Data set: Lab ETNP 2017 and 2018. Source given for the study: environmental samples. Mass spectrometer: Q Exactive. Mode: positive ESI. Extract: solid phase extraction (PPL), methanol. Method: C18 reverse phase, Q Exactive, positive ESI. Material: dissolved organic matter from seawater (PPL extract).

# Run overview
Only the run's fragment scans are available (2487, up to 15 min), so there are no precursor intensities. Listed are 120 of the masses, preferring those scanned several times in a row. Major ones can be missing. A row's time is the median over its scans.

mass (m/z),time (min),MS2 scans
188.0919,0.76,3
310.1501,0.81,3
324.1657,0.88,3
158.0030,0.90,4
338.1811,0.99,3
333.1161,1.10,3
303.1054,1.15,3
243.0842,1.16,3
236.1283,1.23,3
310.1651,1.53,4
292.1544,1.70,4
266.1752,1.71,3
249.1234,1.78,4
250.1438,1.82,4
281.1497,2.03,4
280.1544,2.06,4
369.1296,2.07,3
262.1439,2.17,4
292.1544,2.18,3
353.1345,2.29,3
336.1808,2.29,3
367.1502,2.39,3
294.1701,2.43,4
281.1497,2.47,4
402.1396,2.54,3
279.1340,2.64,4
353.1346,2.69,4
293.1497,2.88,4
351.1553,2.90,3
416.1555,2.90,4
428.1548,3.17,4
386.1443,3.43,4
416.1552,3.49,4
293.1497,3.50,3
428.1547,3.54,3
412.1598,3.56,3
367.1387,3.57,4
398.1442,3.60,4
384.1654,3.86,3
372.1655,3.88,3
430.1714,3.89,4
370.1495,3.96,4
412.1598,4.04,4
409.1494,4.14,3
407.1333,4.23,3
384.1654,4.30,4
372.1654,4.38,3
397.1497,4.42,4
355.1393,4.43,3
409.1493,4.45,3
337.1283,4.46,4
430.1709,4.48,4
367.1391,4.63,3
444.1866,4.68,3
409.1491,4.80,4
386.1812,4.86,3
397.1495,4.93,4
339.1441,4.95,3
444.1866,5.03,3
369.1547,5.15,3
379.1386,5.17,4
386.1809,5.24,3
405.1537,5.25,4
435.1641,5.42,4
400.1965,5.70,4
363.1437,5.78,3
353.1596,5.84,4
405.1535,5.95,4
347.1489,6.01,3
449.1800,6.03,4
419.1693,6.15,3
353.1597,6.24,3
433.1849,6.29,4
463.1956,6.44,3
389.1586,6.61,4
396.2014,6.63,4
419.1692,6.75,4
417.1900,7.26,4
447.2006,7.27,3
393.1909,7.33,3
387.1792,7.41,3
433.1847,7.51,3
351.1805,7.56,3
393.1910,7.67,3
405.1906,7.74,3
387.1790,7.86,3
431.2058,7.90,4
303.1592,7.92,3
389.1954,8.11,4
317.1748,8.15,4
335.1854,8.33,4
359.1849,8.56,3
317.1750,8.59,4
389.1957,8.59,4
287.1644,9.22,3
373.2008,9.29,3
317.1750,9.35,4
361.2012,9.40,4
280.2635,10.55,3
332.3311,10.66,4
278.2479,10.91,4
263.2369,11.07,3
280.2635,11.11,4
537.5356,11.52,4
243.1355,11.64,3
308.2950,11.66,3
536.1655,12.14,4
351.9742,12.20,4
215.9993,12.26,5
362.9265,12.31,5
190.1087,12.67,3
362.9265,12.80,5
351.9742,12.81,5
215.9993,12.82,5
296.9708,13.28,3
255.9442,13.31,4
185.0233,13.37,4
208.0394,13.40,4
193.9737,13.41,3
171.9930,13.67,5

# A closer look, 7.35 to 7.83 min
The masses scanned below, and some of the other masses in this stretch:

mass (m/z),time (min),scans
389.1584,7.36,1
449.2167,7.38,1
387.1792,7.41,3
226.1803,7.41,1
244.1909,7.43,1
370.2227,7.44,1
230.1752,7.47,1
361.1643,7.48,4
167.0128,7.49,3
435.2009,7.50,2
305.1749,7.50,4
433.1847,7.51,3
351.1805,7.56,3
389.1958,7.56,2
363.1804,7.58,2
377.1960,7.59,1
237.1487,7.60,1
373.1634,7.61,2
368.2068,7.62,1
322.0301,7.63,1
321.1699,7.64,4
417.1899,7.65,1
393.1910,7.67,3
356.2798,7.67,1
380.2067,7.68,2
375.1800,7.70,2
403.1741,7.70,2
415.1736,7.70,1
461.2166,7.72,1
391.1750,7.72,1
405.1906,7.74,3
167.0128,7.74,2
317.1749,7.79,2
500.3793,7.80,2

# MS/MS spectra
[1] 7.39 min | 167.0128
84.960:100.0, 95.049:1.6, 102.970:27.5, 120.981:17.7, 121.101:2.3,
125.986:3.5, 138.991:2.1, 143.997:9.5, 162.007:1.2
Reads as inorganic or metal-containing ion. Estimated probability 0.80.

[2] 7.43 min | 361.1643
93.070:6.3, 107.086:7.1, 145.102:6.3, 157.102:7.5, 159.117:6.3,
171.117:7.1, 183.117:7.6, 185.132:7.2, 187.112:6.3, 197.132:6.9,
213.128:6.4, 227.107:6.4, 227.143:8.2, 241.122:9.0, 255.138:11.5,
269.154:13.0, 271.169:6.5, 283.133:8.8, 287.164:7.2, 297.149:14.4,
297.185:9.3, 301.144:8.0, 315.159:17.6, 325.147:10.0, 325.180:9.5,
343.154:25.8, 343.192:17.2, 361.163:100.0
C20H25O6+; most likely C20H24O6 as [M+H]+. No structure assigned. Estimated probability 0.86.
Annotated peaks:
  361.163 = C20H25O6+ (precursor)
  343.154 = C20H23O5+ loss of H2O
  315.159 = C19H23O4+ loss of CH2O2
  301.144 = C18H21O4+ loss of C2H4O2
  297.149 = C19H21O3+ loss of CH2O2 + H2O
  287.164 = C18H23O3+ loss of C2H2O3
  283.133 = C18H19O3+ loss of C2H6O3
  271.169 = C18H23O2+ loss of C2H2O4
  269.154 = C18H21O2+ loss of C2H4O4
  255.138 = C17H19O2+ loss of C3H6O4
  241.122 = C16H17O2+ loss of C4H8O4
  227.143 = C16H19O+ loss of C4H6O5
  227.107 = C15H15O2+ loss of C5H10O4
  213.128 = C15H17O+ loss of C5H8O5
  197.132 = C15H17+ loss of C5H8O6
  187.112 = C13H15O+ loss of C7H10O5
  185.132 = C14H17+ loss of C6H8O6
  183.117 = C14H15+ loss of C6H10O6
  171.117 = C13H15+ loss of C7H10O6
  159.117 = C12H15+
  157.102 = C12H13+
  145.102 = C11H13+
  107.086 = C8H11+
  93.070 = C7H9+

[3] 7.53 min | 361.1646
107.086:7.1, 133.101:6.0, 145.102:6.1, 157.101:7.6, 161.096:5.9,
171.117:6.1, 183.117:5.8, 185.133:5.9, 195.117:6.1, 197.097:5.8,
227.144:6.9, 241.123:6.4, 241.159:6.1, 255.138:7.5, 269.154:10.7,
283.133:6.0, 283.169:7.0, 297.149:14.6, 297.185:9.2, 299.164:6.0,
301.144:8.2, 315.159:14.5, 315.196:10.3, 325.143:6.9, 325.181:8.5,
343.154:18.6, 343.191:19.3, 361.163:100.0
C20H25O6+; most likely C20H24O6 as [M+H]+. No structure assigned. Estimated probability 0.87.
Annotated peaks:
  361.163 = C20H25O6+ (precursor)
  343.154 = C20H23O5+ loss of H2O
  325.143 = C20H21O4+ loss of 2 H2O
  315.159 = C19H23O4+ loss of CH2O2
  301.144 = C18H21O4+ loss of C2H4O2
  299.164 = C19H23O3+ loss of CH2O3
  297.149 = C19H21O3+ loss of CH2O2 + H2O
  283.169 = C19H23O2+ loss of CH2O4
  283.133 = C18H19O3+ loss of C2H6O3
  269.154 = C18H21O2+ loss of C2H4O4
  255.138 = C17H19O2+ loss of C3H6O4
  241.159 = C17H21O+ loss of C3H4O5
  241.123 = C16H17O2+ loss of C4H8O4
  227.144 = C16H19O+ loss of C4H6O5
  197.097 = C14H13O+ loss of C6H12O5
  195.117 = C15H15+ loss of C5H10O6
  185.133 = C14H17+ loss of C6H8O6
  183.117 = C14H15+ loss of C6H10O6
  171.117 = C13H15+ loss of C7H10O6
  161.096 = C11H13O+
  157.101 = C12H13+
  145.102 = C11H13+
  133.101 = C10H13+
  107.086 = C8H11+

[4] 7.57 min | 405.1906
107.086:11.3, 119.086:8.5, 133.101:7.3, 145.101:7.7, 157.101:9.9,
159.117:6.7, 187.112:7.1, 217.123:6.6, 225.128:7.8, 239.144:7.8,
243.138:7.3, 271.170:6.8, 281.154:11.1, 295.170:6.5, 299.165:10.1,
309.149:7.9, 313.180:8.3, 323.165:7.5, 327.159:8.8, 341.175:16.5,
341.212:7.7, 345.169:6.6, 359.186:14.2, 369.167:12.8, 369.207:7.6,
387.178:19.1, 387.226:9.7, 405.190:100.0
C22H29O7+; most likely C22H28O7 as [M+H]+. No structure assigned. Estimated probability 0.87.
Annotated peaks:
  405.190 = C22H29O7+ (precursor)
  359.186 = C21H27O5+ loss of CH2O2
  345.169 = C20H25O5+ loss of C2H4O2
  341.175 = C21H25O4+ loss of CH2O2 + H2O
  327.159 = C20H23O4+ loss of C2H6O3
  323.165 = C21H23O3+
  313.180 = C20H25O3+ loss of C2H4O4
  309.149 = C20H21O3+
  299.165 = C19H23O3+ loss of C3H6O4
  295.170 = C20H23O2+ loss of C2H6O5
  281.154 = C19H21O2+ loss of C3H8O5
  271.170 = C18H23O2+ loss of C4H6O5
  243.138 = C16H19O2+ loss of C6H10O5
  239.144 = C17H19O+ loss of C5H10O6
  225.128 = C16H17O+ loss of C6H12O6
  217.123 = C14H17O2+ loss of C8H12O5
  187.112 = C13H15O+
  159.117 = C12H15+
  157.101 = C12H13+
  145.101 = C11H13+
  133.101 = C10H13+
  119.086 = C9H11+
  107.086 = C8H11+

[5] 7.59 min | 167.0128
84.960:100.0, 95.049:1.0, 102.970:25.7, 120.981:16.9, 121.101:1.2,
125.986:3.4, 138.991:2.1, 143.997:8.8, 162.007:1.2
Reads as inorganic or metal-containing ion. Estimated probability 0.80.

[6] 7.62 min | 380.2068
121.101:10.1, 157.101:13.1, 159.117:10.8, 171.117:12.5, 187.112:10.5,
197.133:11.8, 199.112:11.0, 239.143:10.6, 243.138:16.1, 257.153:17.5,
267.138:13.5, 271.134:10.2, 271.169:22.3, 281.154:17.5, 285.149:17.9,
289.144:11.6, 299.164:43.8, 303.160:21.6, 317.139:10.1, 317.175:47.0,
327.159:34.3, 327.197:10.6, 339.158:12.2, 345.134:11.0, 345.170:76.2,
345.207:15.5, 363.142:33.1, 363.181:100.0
C20H30NO6+; most likely C20H26O6 as [M+NH4]+. No structure assigned. Estimated probability 0.97.
Annotated peaks:
  363.181 = C20H27O6+ loss of NH3
  345.170 = C20H25O5+ loss of H2O + NH3
  327.159 = C20H23O4+ loss of 2 H2O + NH3
  317.175 = C19H25O4+ loss of CH5NO2
  317.139 = C18H21O5+
  303.160 = C18H23O4+ loss of C2H7NO2
  299.164 = C19H23O3+
  289.144 = C17H21O4+ loss of C3H9NO2
  285.149 = C18H21O3+
  281.154 = C19H21O2+
  271.169 = C18H23O2+ loss of C2H7NO4
  271.134 = C17H19O3+
  267.138 = C18H19O2+
  243.138 = C16H19O2+ loss of C4H11NO4
  239.143 = C17H19O+
  199.112 = C14H15O+ loss of C6H15NO5
  197.133 = C15H17+ loss of C5H13NO6
  187.112 = C13H15O+ loss of C7H15NO5
  171.117 = C13H15+
  159.117 = C12H15+
  157.101 = C12H13+
  121.101 = C9H13+

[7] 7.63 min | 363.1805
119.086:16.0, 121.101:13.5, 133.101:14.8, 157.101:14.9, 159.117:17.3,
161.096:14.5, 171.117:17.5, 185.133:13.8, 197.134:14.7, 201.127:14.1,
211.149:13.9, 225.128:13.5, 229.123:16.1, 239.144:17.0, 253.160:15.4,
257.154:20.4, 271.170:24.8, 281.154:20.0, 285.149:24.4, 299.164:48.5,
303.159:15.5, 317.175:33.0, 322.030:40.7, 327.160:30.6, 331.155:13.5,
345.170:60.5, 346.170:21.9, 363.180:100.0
C20H27O6+; most likely C20H26O6 as [M+H]+. No structure assigned. Estimated probability 0.93.
Annotated peaks:
  363.180 = C20H27O6+ (precursor)
  345.170 = C20H25O5+ loss of H2O
  331.155 = C19H23O5+ loss of CH4O
  327.160 = C20H23O4+ loss of 2 H2O
  317.175 = C19H25O4+ loss of CH2O2
  303.159 = C18H23O4+ loss of C2H4O2
  299.164 = C19H23O3+ loss of CH2O2 + H2O
  285.149 = C18H21O3+ loss of C2H6O3
  281.154 = C19H21O2+
  271.170 = C18H23O2+ loss of C2H4O4
  257.154 = C17H21O2+ loss of C3H6O4
  253.160 = C18H21O+ loss of C2H6O5
  239.144 = C17H19O+ loss of C3H8O5
  229.123 = C15H17O2+ loss of C5H10O4
  225.128 = C16H17O+ loss of C4H10O5
  211.149 = C16H19+ loss of C4H8O6
  201.127 = C14H17O+ loss of C6H10O5
  197.134 = C15H17+ loss of C5H10O6
  185.133 = C14H17+ loss of C6H10O6
  171.117 = C13H15+ loss of C7H12O6
  161.096 = C11H13O+
  159.117 = C12H15+
  157.101 = C12H13+
  133.101 = C10H13+
  121.101 = C9H13+
  119.086 = C9H11+

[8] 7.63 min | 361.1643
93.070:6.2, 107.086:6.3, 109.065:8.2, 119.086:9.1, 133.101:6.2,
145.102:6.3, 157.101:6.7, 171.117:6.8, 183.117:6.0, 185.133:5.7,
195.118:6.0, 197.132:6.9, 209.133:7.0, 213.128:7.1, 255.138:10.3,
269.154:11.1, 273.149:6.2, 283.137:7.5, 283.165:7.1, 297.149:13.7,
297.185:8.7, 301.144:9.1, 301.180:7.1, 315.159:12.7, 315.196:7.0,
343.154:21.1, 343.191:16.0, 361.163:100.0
C20H25O6+; most likely C20H24O6 as [M+H]+. No structure assigned. Estimated probability 0.74.
Annotated peaks:
  361.163 = C20H25O6+ (precursor)
  343.154 = C20H23O5+ loss of H2O
  315.159 = C19H23O4+ loss of CH2O2
  301.144 = C18H21O4+ loss of C2H4O2
  297.149 = C19H21O3+ loss of CH2O2 + H2O
  273.149 = C17H21O3+ loss of C3H4O3
  269.154 = C18H21O2+ loss of C2H4O4
  255.138 = C17H19O2+ loss of C3H6O4
  213.128 = C15H17O+ loss of C5H8O5
  209.133 = C16H17+ loss of C4H8O6
  197.132 = C15H17+ loss of C5H8O6
  195.118 = C15H15+ loss of C5H10O6
  185.133 = C14H17+ loss of C6H8O6
  183.117 = C14H15+ loss of C6H10O6
  171.117 = C13H15+ loss of C7H10O6
  157.101 = C12H13+
  145.102 = C11H13+
  133.101 = C10H13+
  119.086 = C9H11+
  109.065 = C7H9O+
  107.086 = C8H11+
  93.070 = C7H9+

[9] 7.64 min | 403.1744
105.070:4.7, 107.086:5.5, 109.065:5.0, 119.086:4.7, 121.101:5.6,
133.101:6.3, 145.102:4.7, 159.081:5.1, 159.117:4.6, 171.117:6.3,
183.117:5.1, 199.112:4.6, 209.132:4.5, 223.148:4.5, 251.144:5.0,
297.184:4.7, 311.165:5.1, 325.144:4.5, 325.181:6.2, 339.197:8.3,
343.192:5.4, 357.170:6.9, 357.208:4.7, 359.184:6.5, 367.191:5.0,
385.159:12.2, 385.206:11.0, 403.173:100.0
Ion formula probably C22H27O7+. This scan alone may not settle the call. Estimated probability 0.87.
Annotated peaks:
  403.173 = C22H27O7+ (precursor)
  357.170 = C21H25O5+ loss of CH2O2
  325.181 = C21H25O3+ loss of CH2O4
  325.144 = C20H21O4+ loss of C2H6O3
  311.165 = C20H23O3+ loss of C2H4O4
  251.144 = C18H19O+ loss of C4H8O6
  223.148 = C17H19+ loss of C5H8O7
  209.132 = C16H17+ loss of C6H10O7
  199.112 = C14H15O+
  183.117 = C14H15+
  171.117 = C13H15+
  159.117 = C12H15+
  159.081 = C11H11O+
  145.102 = C11H13+
  133.101 = C10H13+
  121.101 = C9H13+
  119.086 = C9H11+
  109.065 = C7H9O+
  107.086 = C8H11+
  105.070 = C8H9+

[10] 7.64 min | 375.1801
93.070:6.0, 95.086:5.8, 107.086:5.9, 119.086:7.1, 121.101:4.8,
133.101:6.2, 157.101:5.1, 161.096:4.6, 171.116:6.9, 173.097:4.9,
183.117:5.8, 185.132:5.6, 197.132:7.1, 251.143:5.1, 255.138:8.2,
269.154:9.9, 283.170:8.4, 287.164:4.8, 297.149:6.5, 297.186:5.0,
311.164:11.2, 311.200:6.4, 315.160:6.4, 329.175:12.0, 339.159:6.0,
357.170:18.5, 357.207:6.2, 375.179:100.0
Ion formula C21H27O6+; adduct and structure open. Estimated probability 0.99.
Annotated peaks:
  375.179 = C21H27O6+ (precursor)
  357.170 = C21H25O5+ loss of H2O
  339.159 = C21H23O4+ loss of 2 H2O
  329.175 = C20H25O4+ loss of CH2O2
  315.160 = C19H23O4+ loss of C2H4O2
  311.164 = C20H23O3+ loss of CH2O2 + H2O
  297.186 = C20H25O2+ loss of CH2O4
  297.149 = C19H21O3+ loss of C2H6O3
  287.164 = C18H23O3+ loss of C3H4O3
  283.170 = C19H23O2+ loss of C2H4O4
  269.154 = C18H21O2+ loss of C3H6O4
  255.138 = C17H19O2+ loss of C4H8O4
  251.143 = C18H19O+ loss of C3H8O5
  197.132 = C15H17+ loss of C6H10O6
  185.132 = C14H17+ loss of C7H10O6
  183.117 = C14H15+ loss of C7H12O6
  173.097 = C12H13O+
  171.116 = C13H15+
  161.096 = C11H13O+
  157.101 = C12H13+
  133.101 = C10H13+
  121.101 = C9H13+
  119.086 = C9H11+
  107.086 = C8H11+
  95.086 = C7H11+
  93.070 = C7H9+

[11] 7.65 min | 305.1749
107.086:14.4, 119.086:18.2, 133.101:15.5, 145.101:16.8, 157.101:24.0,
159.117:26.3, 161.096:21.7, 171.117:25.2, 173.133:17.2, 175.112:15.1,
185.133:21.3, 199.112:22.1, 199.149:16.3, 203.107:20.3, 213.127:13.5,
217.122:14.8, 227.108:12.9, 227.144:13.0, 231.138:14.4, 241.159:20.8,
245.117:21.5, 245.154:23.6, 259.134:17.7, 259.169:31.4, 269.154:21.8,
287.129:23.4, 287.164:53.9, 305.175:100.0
Ion formula C18H25O4+; adduct and structure open. Estimated probability 1.00.
Annotated peaks:
  305.175 = C18H25O4+ (precursor)
  287.164 = C18H23O3+ loss of H2O
  269.154 = C18H21O2+ loss of 2 H2O
  259.169 = C17H23O2+ loss of CH2O2
  245.154 = C16H21O2+ loss of C2H4O2
  245.117 = C15H17O3+ loss of C3H8O
  241.159 = C17H21O+ loss of CH2O2 + H2O
  231.138 = C15H19O2+ loss of C3H6O2
  227.144 = C16H19O+ loss of C2H6O3
  227.108 = C15H15O2+
  217.122 = C14H17O2+ loss of C4H8O2
  213.127 = C15H17O+ loss of C3H8O3
  203.107 = C13H15O2+ loss of C5H10O2
  199.149 = C15H19+ loss of C3H6O4
  199.112 = C14H15O+ loss of C4H10O3
  185.133 = C14H17+ loss of C4H8O4
  175.112 = C12H15O+ loss of C6H10O3
  173.133 = C13H17+ loss of C5H8O4
  171.117 = C13H15+ loss of C5H10O4
  161.096 = C11H13O+ loss of C7H12O3
  159.117 = C12H15+ loss of C6H10O4
  157.101 = C12H13+ loss of C6H12O4
  145.101 = C11H13+ loss of C7H12O4
  133.101 = C10H13+ loss of C8H12O4
  119.086 = C9H11+ loss of C9H14O4
  107.086 = C8H11+ loss of C10H14O4

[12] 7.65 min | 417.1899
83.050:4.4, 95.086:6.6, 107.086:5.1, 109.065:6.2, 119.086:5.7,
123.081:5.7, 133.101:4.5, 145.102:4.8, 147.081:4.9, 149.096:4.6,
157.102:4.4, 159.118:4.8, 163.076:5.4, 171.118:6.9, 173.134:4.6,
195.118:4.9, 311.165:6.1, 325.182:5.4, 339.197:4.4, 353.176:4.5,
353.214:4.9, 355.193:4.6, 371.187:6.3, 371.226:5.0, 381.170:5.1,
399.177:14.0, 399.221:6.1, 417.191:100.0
Ion formula probably C23H29O7+. This scan alone may not settle the call. Estimated probability 0.85.
Annotated peaks:
  417.191 = C23H29O7+ (precursor)
  381.170 = C23H25O5+ loss of 2 H2O
  353.176 = C22H25O4+ loss of CH2O2 + H2O
  339.197 = C22H27O3+ loss of CH2O4
  311.165 = C20H23O3+ loss of C3H6O4
  195.118 = C15H15+
  173.134 = C13H17+
  171.118 = C13H15+
  163.076 = C10H11O2+
  159.118 = C12H15+
  157.102 = C12H13+
  149.096 = C10H13O+
  147.081 = C10H11O+
  145.102 = C11H13+
  133.101 = C10H13+
  123.081 = C8H11O+
  119.086 = C9H11+
  109.065 = C7H9O+
  107.086 = C8H11+
  95.086 = C7H11+
  83.050 = C5H7O+

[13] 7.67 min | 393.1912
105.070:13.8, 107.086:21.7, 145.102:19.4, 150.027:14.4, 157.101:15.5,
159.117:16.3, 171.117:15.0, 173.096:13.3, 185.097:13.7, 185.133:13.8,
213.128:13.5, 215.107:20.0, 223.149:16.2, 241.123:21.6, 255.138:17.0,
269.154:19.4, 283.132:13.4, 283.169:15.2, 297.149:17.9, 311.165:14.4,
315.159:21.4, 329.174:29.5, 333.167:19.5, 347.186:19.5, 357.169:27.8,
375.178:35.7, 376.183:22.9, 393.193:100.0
C21H29O7+; most likely C21H28O7 as [M+H]+. No structure assigned. Estimated probability 0.83. Class: Prenol lipids.
Chance of each structure for C21H28O7 [M+H]+:
  COC1=C(C)C2CC(=O)OC3C(O)C4C(C)CC(O)C(=O)C4(C)C(C1=O)C23C, p=8%
  Nothospondin, COC1=C(C)C2CC(=O)OC3CC4C(C)C(O)C(O)C(=O)C4(C)C(C1=O)C32C, p=6%
  Picrasin G, COC1=C(C)C2(O)CC(=O)OC3CC4C(C)CC(O)C(=O)C4(C)C(C1=O)C32C, p=4%
  other, p=82%
Annotated peaks:
  393.193 = C21H29O7+ (precursor)
  357.169 = C21H25O5+ loss of 2 H2O
  347.186 = C20H27O5+ loss of CH2O2
  329.174 = C20H25O4+ loss of CH2O2 + H2O
  315.159 = C19H23O4+ loss of C2H6O3
  311.165 = C20H23O3+
  297.149 = C19H21O3+
  283.169 = C19H23O2+ loss of C2H6O5
  283.132 = C18H19O3+
  269.154 = C18H21O2+ loss of C3H8O5
  255.138 = C17H19O2+ loss of C4H10O5
  241.123 = C16H17O2+ loss of C5H12O5
  223.149 = C17H19+ loss of C4H10O7
  215.107 = C14H15O2+ loss of C7H14O5
  213.128 = C15H17O+ loss of C6H12O6
  185.133 = C14H17+
  185.097 = C13H13O+
  173.096 = C12H13O+
  171.117 = C13H15+
  159.117 = C12H15+
  157.101 = C12H13+
  145.102 = C11H13+
  107.086 = C8H11+
  105.070 = C8H9+

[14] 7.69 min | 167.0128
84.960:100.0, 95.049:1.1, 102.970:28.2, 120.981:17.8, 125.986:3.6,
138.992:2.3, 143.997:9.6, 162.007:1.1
Reads as inorganic or metal-containing ion. Estimated probability 0.80.

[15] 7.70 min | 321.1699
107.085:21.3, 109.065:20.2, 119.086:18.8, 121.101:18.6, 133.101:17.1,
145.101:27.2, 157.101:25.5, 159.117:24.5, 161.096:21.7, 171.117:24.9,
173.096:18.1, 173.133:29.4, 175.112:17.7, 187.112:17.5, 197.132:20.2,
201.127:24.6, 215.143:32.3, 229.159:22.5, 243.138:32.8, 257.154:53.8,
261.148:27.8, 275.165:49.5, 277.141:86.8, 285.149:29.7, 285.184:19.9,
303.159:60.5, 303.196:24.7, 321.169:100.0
C18H25O5+; most likely C18H24O5 as [M+H]+. No structure assigned. Estimated probability 0.89.
Annotated peaks:
  321.169 = C18H25O5+ (precursor)
  303.159 = C18H23O4+ loss of H2O
  285.149 = C18H21O3+ loss of 2 H2O
  275.165 = C17H23O3+ loss of CH2O2
  261.148 = C16H21O3+ loss of C2H4O2
  257.154 = C17H21O2+ loss of CH2O2 + H2O
  243.138 = C16H19O2+ loss of C2H6O3
  229.159 = C16H21O+ loss of C2H4O4
  215.143 = C15H19O+ loss of C3H6O4
  201.127 = C14H17O+ loss of C4H8O4
  197.132 = C15H17+ loss of C3H8O5
  187.112 = C13H15O+ loss of C5H10O4
  175.112 = C12H15O+ loss of C6H10O4
  173.133 = C13H17+ loss of C5H8O5
  173.096 = C12H13O+ loss of C6H12O4
  171.117 = C13H15+ loss of C5H10O5
  161.096 = C11H13O+ loss of C7H12O4
  159.117 = C12H15+ loss of C6H10O5
  157.101 = C12H13+ loss of C6H12O5
  145.101 = C11H13+ loss of C7H12O5
  133.101 = C10H13+ loss of C8H12O5
  121.101 = C9H13+
  119.086 = C9H11+
  109.065 = C7H9O+
  107.085 = C8H11+

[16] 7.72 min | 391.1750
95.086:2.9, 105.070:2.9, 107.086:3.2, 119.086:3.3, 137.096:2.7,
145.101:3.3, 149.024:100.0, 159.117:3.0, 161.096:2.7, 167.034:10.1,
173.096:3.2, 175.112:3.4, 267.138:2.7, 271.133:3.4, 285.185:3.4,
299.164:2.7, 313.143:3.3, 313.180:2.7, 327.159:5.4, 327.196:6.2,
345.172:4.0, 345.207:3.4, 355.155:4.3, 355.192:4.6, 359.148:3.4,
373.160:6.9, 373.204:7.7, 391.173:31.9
C21H27O7+; most likely C21H26O7 as [M+H]+. No structure assigned. Estimated probability 0.80.
Annotated peaks:
  391.173 = C21H27O7+ (precursor)
  355.155 = C21H23O5+ loss of 2 H2O
  327.159 = C20H23O4+ loss of CH2O2 + H2O
  167.034 = C8H7O4+
  149.024 = C8H5O3+

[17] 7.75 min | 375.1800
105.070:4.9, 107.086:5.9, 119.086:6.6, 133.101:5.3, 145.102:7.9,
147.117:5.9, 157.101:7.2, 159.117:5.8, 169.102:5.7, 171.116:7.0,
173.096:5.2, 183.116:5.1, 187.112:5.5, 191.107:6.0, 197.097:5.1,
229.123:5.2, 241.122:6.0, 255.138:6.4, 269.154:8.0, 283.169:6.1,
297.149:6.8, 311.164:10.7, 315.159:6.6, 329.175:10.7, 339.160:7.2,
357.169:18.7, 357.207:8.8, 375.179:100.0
Ion formula C21H27O6+; adduct and structure open. Estimated probability 0.99.
Annotated peaks:
  375.179 = C21H27O6+ (precursor)
  357.169 = C21H25O5+ loss of H2O
  339.160 = C21H23O4+ loss of 2 H2O
  329.175 = C20H25O4+ loss of CH2O2
  315.159 = C19H23O4+ loss of C2H4O2
  311.164 = C20H23O3+ loss of CH2O2 + H2O
  297.149 = C19H21O3+ loss of C2H6O3
  283.169 = C19H23O2+ loss of C2H4O4
  269.154 = C18H21O2+ loss of C3H6O4
  255.138 = C17H19O2+ loss of C4H8O4
  241.122 = C16H17O2+ loss of C5H10O4
  229.123 = C15H17O2+ loss of C6H10O4
  197.097 = C14H13O+ loss of C7H14O5
  191.107 = C12H15O2+ loss of C9H12O4
  187.112 = C13H15O+ loss of C8H12O5
  183.116 = C14H15+ loss of C7H12O6
  173.096 = C12H13O+
  171.116 = C13H15+
  169.102 = C13H13+
  159.117 = C12H15+
  157.101 = C12H13+
  147.117 = C11H15+
  145.102 = C11H13+
  133.101 = C10H13+
  119.086 = C9H11+
  107.086 = C8H11+
  105.070 = C8H9+

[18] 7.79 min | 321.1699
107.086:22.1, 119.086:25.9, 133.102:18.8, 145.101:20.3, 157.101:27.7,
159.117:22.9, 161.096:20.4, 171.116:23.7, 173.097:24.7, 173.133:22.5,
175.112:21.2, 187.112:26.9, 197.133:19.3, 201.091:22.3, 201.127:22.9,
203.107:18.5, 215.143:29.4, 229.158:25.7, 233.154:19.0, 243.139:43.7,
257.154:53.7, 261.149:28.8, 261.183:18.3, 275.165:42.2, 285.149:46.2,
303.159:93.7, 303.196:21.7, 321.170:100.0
C18H25O5+; most likely C18H24O5 as [M+H]+. No structure assigned. Estimated probability 0.87.
Annotated peaks:
  321.170 = C18H25O5+ (precursor)
  303.159 = C18H23O4+ loss of H2O
  285.149 = C18H21O3+ loss of 2 H2O
  275.165 = C17H23O3+ loss of CH2O2
  261.149 = C16H21O3+ loss of C2H4O2
  257.154 = C17H21O2+ loss of CH2O2 + H2O
  243.139 = C16H19O2+ loss of C2H6O3
  233.154 = C15H21O2+ loss of C3H4O3
  229.158 = C16H21O+ loss of C2H4O4
  215.143 = C15H19O+ loss of C3H6O4
  203.107 = C13H15O2+ loss of C5H10O3
  201.127 = C14H17O+ loss of C4H8O4
  201.091 = C13H13O2+ loss of C5H12O3
  197.133 = C15H17+ loss of C3H8O5
  187.112 = C13H15O+ loss of C5H10O4
  175.112 = C12H15O+ loss of C6H10O4
  173.133 = C13H17+ loss of C5H8O5
  173.097 = C12H13O+ loss of C6H12O4
  171.116 = C13H15+ loss of C5H10O5
  161.096 = C11H13O+ loss of C7H12O4
  159.117 = C12H15+ loss of C6H10O5
  157.101 = C12H13+ loss of C6H12O5
  145.101 = C11H13+ loss of C7H12O5
  133.102 = C10H13+ loss of C8H12O5
  119.086 = C9H11+
  107.086 = C8H11+

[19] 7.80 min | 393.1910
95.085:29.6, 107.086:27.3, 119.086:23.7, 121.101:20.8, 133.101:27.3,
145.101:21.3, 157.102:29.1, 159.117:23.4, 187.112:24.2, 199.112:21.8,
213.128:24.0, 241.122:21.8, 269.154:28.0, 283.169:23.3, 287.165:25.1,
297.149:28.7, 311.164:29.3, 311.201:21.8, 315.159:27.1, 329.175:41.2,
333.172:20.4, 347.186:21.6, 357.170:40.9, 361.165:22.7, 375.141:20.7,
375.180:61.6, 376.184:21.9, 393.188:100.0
C21H29O7+; most likely C21H28O7 as [M+H]+. No structure assigned. Estimated probability 0.83.
Annotated peaks:
  393.188 = C21H29O7+ (precursor)
  375.180 = C21H27O6+ loss of H2O
  361.165 = C20H25O6+ loss of CH4O
  357.170 = C21H25O5+ loss of 2 H2O
  347.186 = C20H27O5+ loss of CH2O2
  329.175 = C20H25O4+ loss of CH2O2 + H2O
  315.159 = C19H23O4+ loss of C2H6O3
  311.164 = C20H23O3+
  297.149 = C19H21O3+
  287.165 = C18H23O3+ loss of C3H6O4
  283.169 = C19H23O2+ loss of C2H6O5
  269.154 = C18H21O2+ loss of C3H8O5
  241.122 = C16H17O2+ loss of C5H12O5
  213.128 = C15H17O+ loss of C6H12O6
  199.112 = C14H15O+ loss of C7H14O6
  187.112 = C13H15O+
  159.117 = C12H15+
  157.102 = C12H13+
  145.101 = C11H13+
  133.101 = C10H13+
  121.101 = C9H13+
  119.086 = C9H11+
  107.086 = C8H11+
  95.085 = C7H11+

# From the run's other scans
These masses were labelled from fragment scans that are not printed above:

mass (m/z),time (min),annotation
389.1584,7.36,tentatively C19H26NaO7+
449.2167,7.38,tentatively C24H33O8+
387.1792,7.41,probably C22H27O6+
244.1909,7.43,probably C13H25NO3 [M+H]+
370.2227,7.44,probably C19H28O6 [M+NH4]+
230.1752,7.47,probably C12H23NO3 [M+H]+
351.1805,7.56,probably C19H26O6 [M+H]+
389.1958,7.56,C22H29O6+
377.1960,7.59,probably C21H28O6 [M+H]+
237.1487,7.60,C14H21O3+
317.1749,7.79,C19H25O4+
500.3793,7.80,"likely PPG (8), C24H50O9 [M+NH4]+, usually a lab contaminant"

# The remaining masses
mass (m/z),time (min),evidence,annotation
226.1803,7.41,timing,probably [M+H-H2O]+ of the molecule that gives 244.1909 (C13H25NO3)
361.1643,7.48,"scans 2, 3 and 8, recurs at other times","probably C20H24O6 [M+H]+ (perhaps background, or a peak's tail)"
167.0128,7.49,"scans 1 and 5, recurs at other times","probably an inorganic or metal-containing ion (perhaps background, or a peak's tail)"
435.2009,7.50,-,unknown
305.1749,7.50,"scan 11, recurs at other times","C18H25O4+ (perhaps background, or a peak's tail)"
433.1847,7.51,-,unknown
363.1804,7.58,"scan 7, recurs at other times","probably C20H26O6 [M+H]+ (perhaps background, or a peak's tail)"
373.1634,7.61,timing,probably [M+Na]+ of the molecule that gives 351.1805 (C19H26O6)
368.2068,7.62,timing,probably [M+NH4]+ of the molecule that gives 351.1805 (C19H26O6)
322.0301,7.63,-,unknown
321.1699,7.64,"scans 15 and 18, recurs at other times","probably C18H24O5 [M+H]+ (perhaps background, or a peak's tail)"
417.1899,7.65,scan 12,tentatively C23H29O7+
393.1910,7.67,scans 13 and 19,probably C21H28O7 [M+H]+
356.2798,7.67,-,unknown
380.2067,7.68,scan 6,probably C20H26O6 [M+NH4]+
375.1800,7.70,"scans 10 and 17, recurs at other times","C21H27O6+ (perhaps background, or a peak's tail)"
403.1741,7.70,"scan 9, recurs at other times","tentatively C22H27O7+ (perhaps background, or a peak's tail)"
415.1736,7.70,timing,probably [M+Na]+ of the molecule that gives 393.1910 (C21H28O7)
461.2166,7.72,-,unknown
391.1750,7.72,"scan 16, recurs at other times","probably C21H26O7 [M+H]+ (perhaps background, or a peak's tail)"
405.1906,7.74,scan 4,probably C22H28O7 [M+H]+
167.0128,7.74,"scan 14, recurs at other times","probably an inorganic or metal-containing ion (perhaps background, or a peak's tail)"

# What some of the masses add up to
- At 7.43 min, 2 masses probably come from one molecule, C13H25NO3: 244.1909 [M+H]+ and 226.1803 [M+H-H2O]+.
- At 7.56 min, 3 masses probably come from one molecule, C19H26O6: 351.1805 [M+H]+, 373.1634 [M+Na]+ and 368.2068 [M+NH4]+.
- At 7.67 min, 2 masses probably come from one molecule, C21H28O7: 393.1910 [M+H]+ and 415.1736 [M+Na]+.